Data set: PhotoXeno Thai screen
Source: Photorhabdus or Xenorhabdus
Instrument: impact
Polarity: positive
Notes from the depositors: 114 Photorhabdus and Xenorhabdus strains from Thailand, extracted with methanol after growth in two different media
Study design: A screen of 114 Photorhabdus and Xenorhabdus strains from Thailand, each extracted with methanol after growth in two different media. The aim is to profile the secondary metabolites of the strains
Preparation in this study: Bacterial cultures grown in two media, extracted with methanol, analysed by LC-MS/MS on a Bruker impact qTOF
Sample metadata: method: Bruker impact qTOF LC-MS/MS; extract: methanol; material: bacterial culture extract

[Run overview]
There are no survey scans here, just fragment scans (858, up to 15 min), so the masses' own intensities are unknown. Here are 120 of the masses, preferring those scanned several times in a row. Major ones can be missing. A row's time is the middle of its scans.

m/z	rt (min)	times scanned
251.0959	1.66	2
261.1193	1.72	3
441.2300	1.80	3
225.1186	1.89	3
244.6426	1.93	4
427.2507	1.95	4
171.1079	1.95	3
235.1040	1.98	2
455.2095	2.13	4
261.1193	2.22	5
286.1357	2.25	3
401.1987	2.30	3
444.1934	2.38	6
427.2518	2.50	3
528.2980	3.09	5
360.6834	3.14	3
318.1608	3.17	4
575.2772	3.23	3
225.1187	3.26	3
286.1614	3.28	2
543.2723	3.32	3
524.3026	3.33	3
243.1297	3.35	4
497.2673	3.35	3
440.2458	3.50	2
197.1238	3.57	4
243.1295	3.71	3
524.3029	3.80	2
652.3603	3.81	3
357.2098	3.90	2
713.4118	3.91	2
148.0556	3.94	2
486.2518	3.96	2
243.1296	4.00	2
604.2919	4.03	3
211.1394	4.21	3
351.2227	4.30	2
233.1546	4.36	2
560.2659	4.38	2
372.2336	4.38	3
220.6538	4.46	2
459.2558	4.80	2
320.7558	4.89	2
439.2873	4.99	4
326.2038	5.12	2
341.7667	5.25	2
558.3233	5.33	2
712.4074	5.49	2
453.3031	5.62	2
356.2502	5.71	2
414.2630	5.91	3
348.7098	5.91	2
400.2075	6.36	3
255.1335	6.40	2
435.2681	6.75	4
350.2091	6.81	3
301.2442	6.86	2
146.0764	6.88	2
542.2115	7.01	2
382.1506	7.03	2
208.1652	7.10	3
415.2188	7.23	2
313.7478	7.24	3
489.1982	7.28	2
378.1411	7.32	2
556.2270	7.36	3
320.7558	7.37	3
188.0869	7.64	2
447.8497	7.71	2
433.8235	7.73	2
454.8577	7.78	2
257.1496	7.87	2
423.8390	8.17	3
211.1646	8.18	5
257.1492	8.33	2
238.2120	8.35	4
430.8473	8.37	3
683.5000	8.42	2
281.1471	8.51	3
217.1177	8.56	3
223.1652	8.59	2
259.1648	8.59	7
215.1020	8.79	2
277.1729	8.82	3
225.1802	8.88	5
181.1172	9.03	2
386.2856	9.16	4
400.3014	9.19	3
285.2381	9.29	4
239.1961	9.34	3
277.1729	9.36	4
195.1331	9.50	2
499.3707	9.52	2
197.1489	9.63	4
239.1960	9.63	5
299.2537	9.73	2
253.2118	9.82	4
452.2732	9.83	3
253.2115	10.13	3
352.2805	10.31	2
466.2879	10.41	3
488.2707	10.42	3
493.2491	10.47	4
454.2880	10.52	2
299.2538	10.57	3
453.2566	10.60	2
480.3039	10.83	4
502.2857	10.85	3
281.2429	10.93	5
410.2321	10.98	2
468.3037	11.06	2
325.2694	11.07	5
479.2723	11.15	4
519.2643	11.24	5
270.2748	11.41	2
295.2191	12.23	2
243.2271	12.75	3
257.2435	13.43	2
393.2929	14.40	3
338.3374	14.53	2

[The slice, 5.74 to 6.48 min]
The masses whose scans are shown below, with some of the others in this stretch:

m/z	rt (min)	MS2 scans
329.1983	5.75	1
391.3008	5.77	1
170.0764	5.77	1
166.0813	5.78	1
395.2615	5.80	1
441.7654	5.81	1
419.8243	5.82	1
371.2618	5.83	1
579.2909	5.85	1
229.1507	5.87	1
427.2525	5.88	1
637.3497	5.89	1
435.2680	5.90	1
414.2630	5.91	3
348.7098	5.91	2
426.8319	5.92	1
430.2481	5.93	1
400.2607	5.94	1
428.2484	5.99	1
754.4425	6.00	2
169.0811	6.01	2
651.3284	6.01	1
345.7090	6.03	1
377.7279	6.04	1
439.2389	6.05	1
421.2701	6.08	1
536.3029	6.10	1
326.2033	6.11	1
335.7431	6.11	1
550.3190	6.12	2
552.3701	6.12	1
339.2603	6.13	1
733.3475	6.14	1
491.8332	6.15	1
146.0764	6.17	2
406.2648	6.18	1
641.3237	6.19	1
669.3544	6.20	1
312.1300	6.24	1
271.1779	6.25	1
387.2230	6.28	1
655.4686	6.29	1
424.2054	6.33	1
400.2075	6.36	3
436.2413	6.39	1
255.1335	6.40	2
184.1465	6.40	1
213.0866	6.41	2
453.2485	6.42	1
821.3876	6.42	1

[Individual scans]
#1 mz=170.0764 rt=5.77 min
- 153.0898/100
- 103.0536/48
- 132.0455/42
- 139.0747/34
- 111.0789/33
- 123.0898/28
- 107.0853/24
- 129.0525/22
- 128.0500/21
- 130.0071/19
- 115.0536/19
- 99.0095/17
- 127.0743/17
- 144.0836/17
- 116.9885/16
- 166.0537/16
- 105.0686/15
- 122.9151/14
No confident formula. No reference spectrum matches.

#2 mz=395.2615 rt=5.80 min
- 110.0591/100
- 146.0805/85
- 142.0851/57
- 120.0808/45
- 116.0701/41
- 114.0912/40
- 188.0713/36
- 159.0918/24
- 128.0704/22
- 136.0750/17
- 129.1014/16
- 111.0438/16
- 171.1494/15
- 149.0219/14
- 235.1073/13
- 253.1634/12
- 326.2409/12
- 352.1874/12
By mass alone: 116.0701 C5H10NO2+. No confident formula. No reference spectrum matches.

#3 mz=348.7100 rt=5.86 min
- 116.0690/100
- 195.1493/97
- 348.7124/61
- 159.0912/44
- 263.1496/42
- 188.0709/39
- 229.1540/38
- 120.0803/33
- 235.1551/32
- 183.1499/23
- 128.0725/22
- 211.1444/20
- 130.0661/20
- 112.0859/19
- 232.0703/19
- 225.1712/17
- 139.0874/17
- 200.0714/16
By mass alone: 139.0874 C7H11N2O+, 116.0690 C5H10NO2+. No confident formula. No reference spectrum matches.

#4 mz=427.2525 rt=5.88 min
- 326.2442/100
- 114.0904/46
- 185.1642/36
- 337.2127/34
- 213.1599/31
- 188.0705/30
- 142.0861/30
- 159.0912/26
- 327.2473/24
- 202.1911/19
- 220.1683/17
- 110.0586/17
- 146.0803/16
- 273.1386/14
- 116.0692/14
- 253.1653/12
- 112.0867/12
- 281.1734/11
By mass alone: 116.0692 C5H10NO2+. No confident formula. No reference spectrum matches.

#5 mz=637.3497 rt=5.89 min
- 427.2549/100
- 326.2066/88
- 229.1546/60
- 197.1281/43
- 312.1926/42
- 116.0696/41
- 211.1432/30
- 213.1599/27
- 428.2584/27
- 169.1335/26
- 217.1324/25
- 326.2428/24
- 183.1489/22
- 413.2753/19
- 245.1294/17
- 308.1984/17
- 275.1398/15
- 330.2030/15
By mass alone: 116.0696 C5H10NO2+. No confident formula. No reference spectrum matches.

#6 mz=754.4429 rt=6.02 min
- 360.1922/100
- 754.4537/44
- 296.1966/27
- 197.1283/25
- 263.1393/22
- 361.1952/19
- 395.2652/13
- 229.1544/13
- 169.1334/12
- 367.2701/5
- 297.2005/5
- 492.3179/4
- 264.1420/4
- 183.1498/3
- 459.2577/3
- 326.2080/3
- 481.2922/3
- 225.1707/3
Ion C39H60N7O8+, likely [M+H]+ of C39H59N7O8; structure open. (p = 0.88).
Chance of each structure for C39H59N7O8 [M+H]+:
CC(C)C(N)C(=O)N1CCCC1C(=O)NC(C(=O)NC(C(=O)N1CCCC1C(=O)N1CCCC1C(=O)NC(Cc1ccccc1)C(=O)O)C(C)C)C(C)C (in silico) (0.12)
none of these (0.88)
Annotated peaks:
754.4537 = C39H60N7O8+ (precursor)
229.1544 = C11H21N2O3+
197.1283 = C10H17N2O2+
169.1334 = C9H17N2O+

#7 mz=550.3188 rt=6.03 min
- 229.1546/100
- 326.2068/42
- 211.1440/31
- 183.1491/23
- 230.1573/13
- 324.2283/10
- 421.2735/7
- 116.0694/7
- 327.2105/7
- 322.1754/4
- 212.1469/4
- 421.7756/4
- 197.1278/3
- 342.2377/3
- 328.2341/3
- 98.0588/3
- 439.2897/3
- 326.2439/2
Ion C27H44N5O7+, likely [M+H]+ of C27H43N5O7; structure open. (p = 0.96).
Annotated peaks:
211.1440 = C11H19N2O2+
183.1491 = C10H19N2O+
116.0694 = C5H10NO2+

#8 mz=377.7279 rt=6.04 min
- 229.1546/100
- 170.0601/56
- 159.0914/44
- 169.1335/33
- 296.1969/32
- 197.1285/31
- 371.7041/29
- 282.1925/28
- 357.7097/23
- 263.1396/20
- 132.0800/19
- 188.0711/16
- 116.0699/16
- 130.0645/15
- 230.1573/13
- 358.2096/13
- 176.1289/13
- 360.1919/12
By mass alone: 116.0699 C5H10NO2+. No confident formula. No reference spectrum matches.

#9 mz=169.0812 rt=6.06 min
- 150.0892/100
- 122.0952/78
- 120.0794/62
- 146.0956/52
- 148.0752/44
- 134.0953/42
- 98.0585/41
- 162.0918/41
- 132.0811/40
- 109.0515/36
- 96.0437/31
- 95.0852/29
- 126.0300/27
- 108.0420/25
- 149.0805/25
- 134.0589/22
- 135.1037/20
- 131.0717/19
No confident formula. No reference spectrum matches.

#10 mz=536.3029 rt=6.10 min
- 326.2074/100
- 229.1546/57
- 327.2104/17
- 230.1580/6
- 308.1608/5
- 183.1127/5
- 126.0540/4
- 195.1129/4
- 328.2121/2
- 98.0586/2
Ion C26H42N5O7+, likely [M+H]+ of C26H41N5O7; structure open. (p = 1.00). Likely class: Polypeptides.
Chance of each structure for C26H41N5O7 [M+H]+:
CCC(C)C(NC(=O)C1CCCN1C(=O)C1CCCN1C(=O)C(NC(=O)C1CCC(=O)N1)C(C)C)C(=O)O (in silico) (0.10)
CC(C)CC(NC(=O)C1CCCN1C(=O)C1CCCN1C(=O)C(NC(=O)C1CCC(=O)N1)C(C)C)C(=O)O (in silico) (0.06)
none of these (0.84)
Annotated peaks:
308.1608 = C15H22N3O4+
183.1127 = C9H15N2O2+
126.0540 = C6H8NO2+

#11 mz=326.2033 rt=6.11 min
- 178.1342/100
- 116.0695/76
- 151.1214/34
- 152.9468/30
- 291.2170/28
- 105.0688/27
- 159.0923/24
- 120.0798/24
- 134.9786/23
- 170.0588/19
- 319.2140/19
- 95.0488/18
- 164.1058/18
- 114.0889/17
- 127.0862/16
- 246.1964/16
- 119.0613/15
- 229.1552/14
Tentative composition C16H28N3O4+. This scan alone may not settle the call. (p = 0.74).
Annotated peaks:
246.1964 = C15H24N3+
229.1552 = C11H21N2O3+
170.0588 = C11H8NO+
164.1058 = C10H14NO+
159.0923 = C10H11N2+
151.1214 = C9H15N2+
127.0862 = C6H11N2O+
120.0798 = C8H10N+
119.0613 = C7H7N2+
116.0695 = C5H10NO2+
114.0889 = C6H12NO+
105.0688 = C8H9+
95.0488 = C6H7O+

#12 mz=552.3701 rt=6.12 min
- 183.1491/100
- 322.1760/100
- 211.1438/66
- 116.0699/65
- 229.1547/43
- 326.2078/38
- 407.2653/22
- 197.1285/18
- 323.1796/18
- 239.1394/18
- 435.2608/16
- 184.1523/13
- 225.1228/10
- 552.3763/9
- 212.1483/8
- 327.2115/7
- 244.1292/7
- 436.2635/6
Ion C28H50N5O6+, likely [M+H]+ of C28H49N5O6; structure open. This scan alone may not settle the call. (p = 0.86).
Chance of each structure for C28H49N5O6 [M+H]+:
CCC(C)C(N)C(=O)N1CCCC1C(=O)NC(C(=O)N1CCCC1C(=O)NC(C(=O)O)C(C)CC)C(C)CC (in silico) (0.08)
CC(C)CC(N)C(=O)N1CCCC1C(=O)NC(CC(C)C)C(=O)N1CCCC1C(=O)NC(CC(C)C)C(=O)O (0.03)
none of these (0.89)
Annotated peaks:
552.3763 = C28H50N5O6+ (precursor)
326.2078 = C16H28N3O4+
322.1760 = C16H24N3O4+
225.1228 = C11H17N2O3+
211.1438 = C11H19N2O2+
197.1285 = C10H17N2O2+
183.1491 = C10H19N2O+
116.0699 = C5H10NO2+

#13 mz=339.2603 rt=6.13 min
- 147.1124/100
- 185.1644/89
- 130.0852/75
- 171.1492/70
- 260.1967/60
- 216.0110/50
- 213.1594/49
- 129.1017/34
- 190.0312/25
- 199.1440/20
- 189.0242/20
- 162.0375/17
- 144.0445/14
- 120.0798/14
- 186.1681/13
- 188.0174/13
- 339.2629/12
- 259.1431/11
Ranked ion formulas (unconfirmed): C19H35N2O3+, score 0.30. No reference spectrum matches.

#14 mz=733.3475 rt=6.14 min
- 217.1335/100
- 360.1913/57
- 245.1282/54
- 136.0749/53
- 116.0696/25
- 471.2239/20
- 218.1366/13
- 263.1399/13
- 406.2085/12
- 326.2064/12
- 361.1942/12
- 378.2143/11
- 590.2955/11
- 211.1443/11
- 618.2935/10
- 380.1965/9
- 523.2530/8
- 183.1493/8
Ion C38H49N6O9+, likely [M+H]+ of C38H48N6O9; structure open. (p = 0.98).
Annotated peaks:
618.2935 = C33H40N5O7+
217.1335 = C13H17N2O+
211.1443 = C11H19N2O2+
183.1493 = C10H19N2O+
136.0749 = C8H10NO+
116.0696 = C5H10NO2+

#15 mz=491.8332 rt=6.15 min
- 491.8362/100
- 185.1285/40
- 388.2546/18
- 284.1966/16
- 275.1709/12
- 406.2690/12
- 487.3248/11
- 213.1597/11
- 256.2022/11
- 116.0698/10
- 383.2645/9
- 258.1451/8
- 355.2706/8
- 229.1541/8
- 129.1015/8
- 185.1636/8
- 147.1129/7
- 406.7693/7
By mass alone: 116.0698 C5H10NO2+. No confident formula. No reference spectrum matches.

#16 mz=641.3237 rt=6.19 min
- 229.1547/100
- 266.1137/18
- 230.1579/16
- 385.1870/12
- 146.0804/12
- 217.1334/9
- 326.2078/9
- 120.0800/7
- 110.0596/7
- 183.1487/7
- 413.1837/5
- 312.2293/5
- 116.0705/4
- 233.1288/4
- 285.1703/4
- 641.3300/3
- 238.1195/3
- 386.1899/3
No confident formula. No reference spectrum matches.

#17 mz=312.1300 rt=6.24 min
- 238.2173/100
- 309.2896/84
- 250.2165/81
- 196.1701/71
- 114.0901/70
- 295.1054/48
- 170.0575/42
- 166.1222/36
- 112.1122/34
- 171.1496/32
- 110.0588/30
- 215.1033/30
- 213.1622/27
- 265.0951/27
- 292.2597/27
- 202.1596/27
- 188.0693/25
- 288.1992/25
Tentative composition C17H18N3O3+. This scan alone may not settle the call.

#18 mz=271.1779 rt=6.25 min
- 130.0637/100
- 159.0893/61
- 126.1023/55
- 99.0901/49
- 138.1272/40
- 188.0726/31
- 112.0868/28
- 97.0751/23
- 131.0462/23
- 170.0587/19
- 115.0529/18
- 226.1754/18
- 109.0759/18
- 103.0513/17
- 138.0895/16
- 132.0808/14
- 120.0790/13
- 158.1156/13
Ranked ion formulas (unconfirmed): C17H23N2O+, score 0.62. If right, neutral C17H22N2O, [M+H]+. Assuming C17H23N2O+: peaks explained: 170.0587 C11H8NO+, 159.0893 C10H11N2+, 138.1272 C9H16N+, 138.0895 C8H12NO+, 132.0808 C9H10N+, 130.0637 C9H8N+, 120.0790 C8H10N+, 115.0529 C9H7+, 109.0759 C6H9N2+, 99.0901 C5H11N2+, 97.0751 C5H9N2+. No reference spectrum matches.

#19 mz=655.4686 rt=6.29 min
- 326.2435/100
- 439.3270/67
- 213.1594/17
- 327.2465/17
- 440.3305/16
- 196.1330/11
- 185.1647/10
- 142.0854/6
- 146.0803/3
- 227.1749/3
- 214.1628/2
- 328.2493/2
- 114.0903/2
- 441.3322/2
Ion C33H63N6O7+, likely [M+H]+ of C33H62N6O7; structure open. (p = 0.96). Likely class: Carboxylic acids and derivatives.
Annotated peaks:
439.3270 = C23H43N4O4+
213.1594 = C11H21N2O2+
196.1330 = C11H18NO2+
185.1647 = C10H21N2O+
142.0854 = C7H12NO2+

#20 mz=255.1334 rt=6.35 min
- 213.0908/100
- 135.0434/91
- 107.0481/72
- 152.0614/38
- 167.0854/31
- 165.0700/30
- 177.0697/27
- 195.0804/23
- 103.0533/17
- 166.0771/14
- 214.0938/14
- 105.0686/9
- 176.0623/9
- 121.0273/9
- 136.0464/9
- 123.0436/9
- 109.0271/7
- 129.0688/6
Ranked ion formulas (unconfirmed): C17H19O2+, score 0.40. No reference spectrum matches.

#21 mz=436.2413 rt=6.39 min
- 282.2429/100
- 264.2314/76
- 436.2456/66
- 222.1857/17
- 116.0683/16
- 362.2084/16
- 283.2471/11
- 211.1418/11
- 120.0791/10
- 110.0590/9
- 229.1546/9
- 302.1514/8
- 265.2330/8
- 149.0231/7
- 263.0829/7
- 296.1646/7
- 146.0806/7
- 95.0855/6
By mass alone: 116.0683 C5H10NO2+, 95.0855 C7H11+. Ranked ion formulas (unconfirmed): C22H34N3O6+, score 0.18. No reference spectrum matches.

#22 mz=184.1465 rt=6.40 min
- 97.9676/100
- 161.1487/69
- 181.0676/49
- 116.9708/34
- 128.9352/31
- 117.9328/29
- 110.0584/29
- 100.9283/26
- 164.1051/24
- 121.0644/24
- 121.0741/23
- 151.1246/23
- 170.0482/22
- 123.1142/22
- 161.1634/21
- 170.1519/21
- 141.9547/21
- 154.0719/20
No confident formula. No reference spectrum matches.

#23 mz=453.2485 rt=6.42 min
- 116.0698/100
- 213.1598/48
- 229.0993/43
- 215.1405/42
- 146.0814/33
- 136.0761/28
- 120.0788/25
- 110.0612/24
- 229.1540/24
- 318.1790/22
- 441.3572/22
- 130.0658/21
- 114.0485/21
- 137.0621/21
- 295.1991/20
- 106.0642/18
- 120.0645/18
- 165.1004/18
By mass alone: 120.0645 C4H10NO3+, 116.0698 C5H10NO2+, 110.0612 C6H8NO+. No confident formula. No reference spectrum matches.

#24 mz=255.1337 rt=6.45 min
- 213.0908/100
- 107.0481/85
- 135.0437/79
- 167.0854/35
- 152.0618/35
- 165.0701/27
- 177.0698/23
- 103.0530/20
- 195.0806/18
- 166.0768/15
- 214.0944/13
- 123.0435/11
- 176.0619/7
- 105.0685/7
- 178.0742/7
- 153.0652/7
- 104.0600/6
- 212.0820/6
Ranked ion formulas (unconfirmed): C17H19O2+, score 0.48. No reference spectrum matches.

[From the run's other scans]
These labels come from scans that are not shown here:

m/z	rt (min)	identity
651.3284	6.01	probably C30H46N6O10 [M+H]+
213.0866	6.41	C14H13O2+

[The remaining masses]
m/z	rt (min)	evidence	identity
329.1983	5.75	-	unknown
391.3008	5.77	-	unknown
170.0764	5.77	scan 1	unknown
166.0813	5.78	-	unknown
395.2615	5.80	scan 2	unknown
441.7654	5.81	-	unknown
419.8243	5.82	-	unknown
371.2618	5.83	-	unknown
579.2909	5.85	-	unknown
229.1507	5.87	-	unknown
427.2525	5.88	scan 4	unknown
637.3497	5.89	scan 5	unknown
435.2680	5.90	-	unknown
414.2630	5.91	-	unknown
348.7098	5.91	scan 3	unknown
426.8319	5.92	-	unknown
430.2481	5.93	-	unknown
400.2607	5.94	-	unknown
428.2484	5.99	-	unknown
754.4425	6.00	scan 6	probably C39H59N7O8 [M+H]+
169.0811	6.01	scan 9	unknown
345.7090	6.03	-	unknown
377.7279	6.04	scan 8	unknown
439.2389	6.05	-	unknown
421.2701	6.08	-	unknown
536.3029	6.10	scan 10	probably C26H41N5O7 [M+H]+
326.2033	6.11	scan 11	tentatively C16H28N3O4+
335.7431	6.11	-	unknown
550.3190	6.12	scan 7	probably C27H43N5O7 [M+H]+
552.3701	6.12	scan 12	probably C28H49N5O6 [M+H]+
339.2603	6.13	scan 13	unknown
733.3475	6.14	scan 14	probably C38H48N6O9 [M+H]+
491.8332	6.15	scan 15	unknown
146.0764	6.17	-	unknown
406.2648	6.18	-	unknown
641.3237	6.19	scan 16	unknown
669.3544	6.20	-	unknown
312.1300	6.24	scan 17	tentatively C17H18N3O3+
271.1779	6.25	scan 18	unknown
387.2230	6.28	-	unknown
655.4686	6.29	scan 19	probably C33H62N6O7 [M+H]+
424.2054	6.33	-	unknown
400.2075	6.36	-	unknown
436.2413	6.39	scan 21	unknown
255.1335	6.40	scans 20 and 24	unknown
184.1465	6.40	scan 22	unknown
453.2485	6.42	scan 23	unknown
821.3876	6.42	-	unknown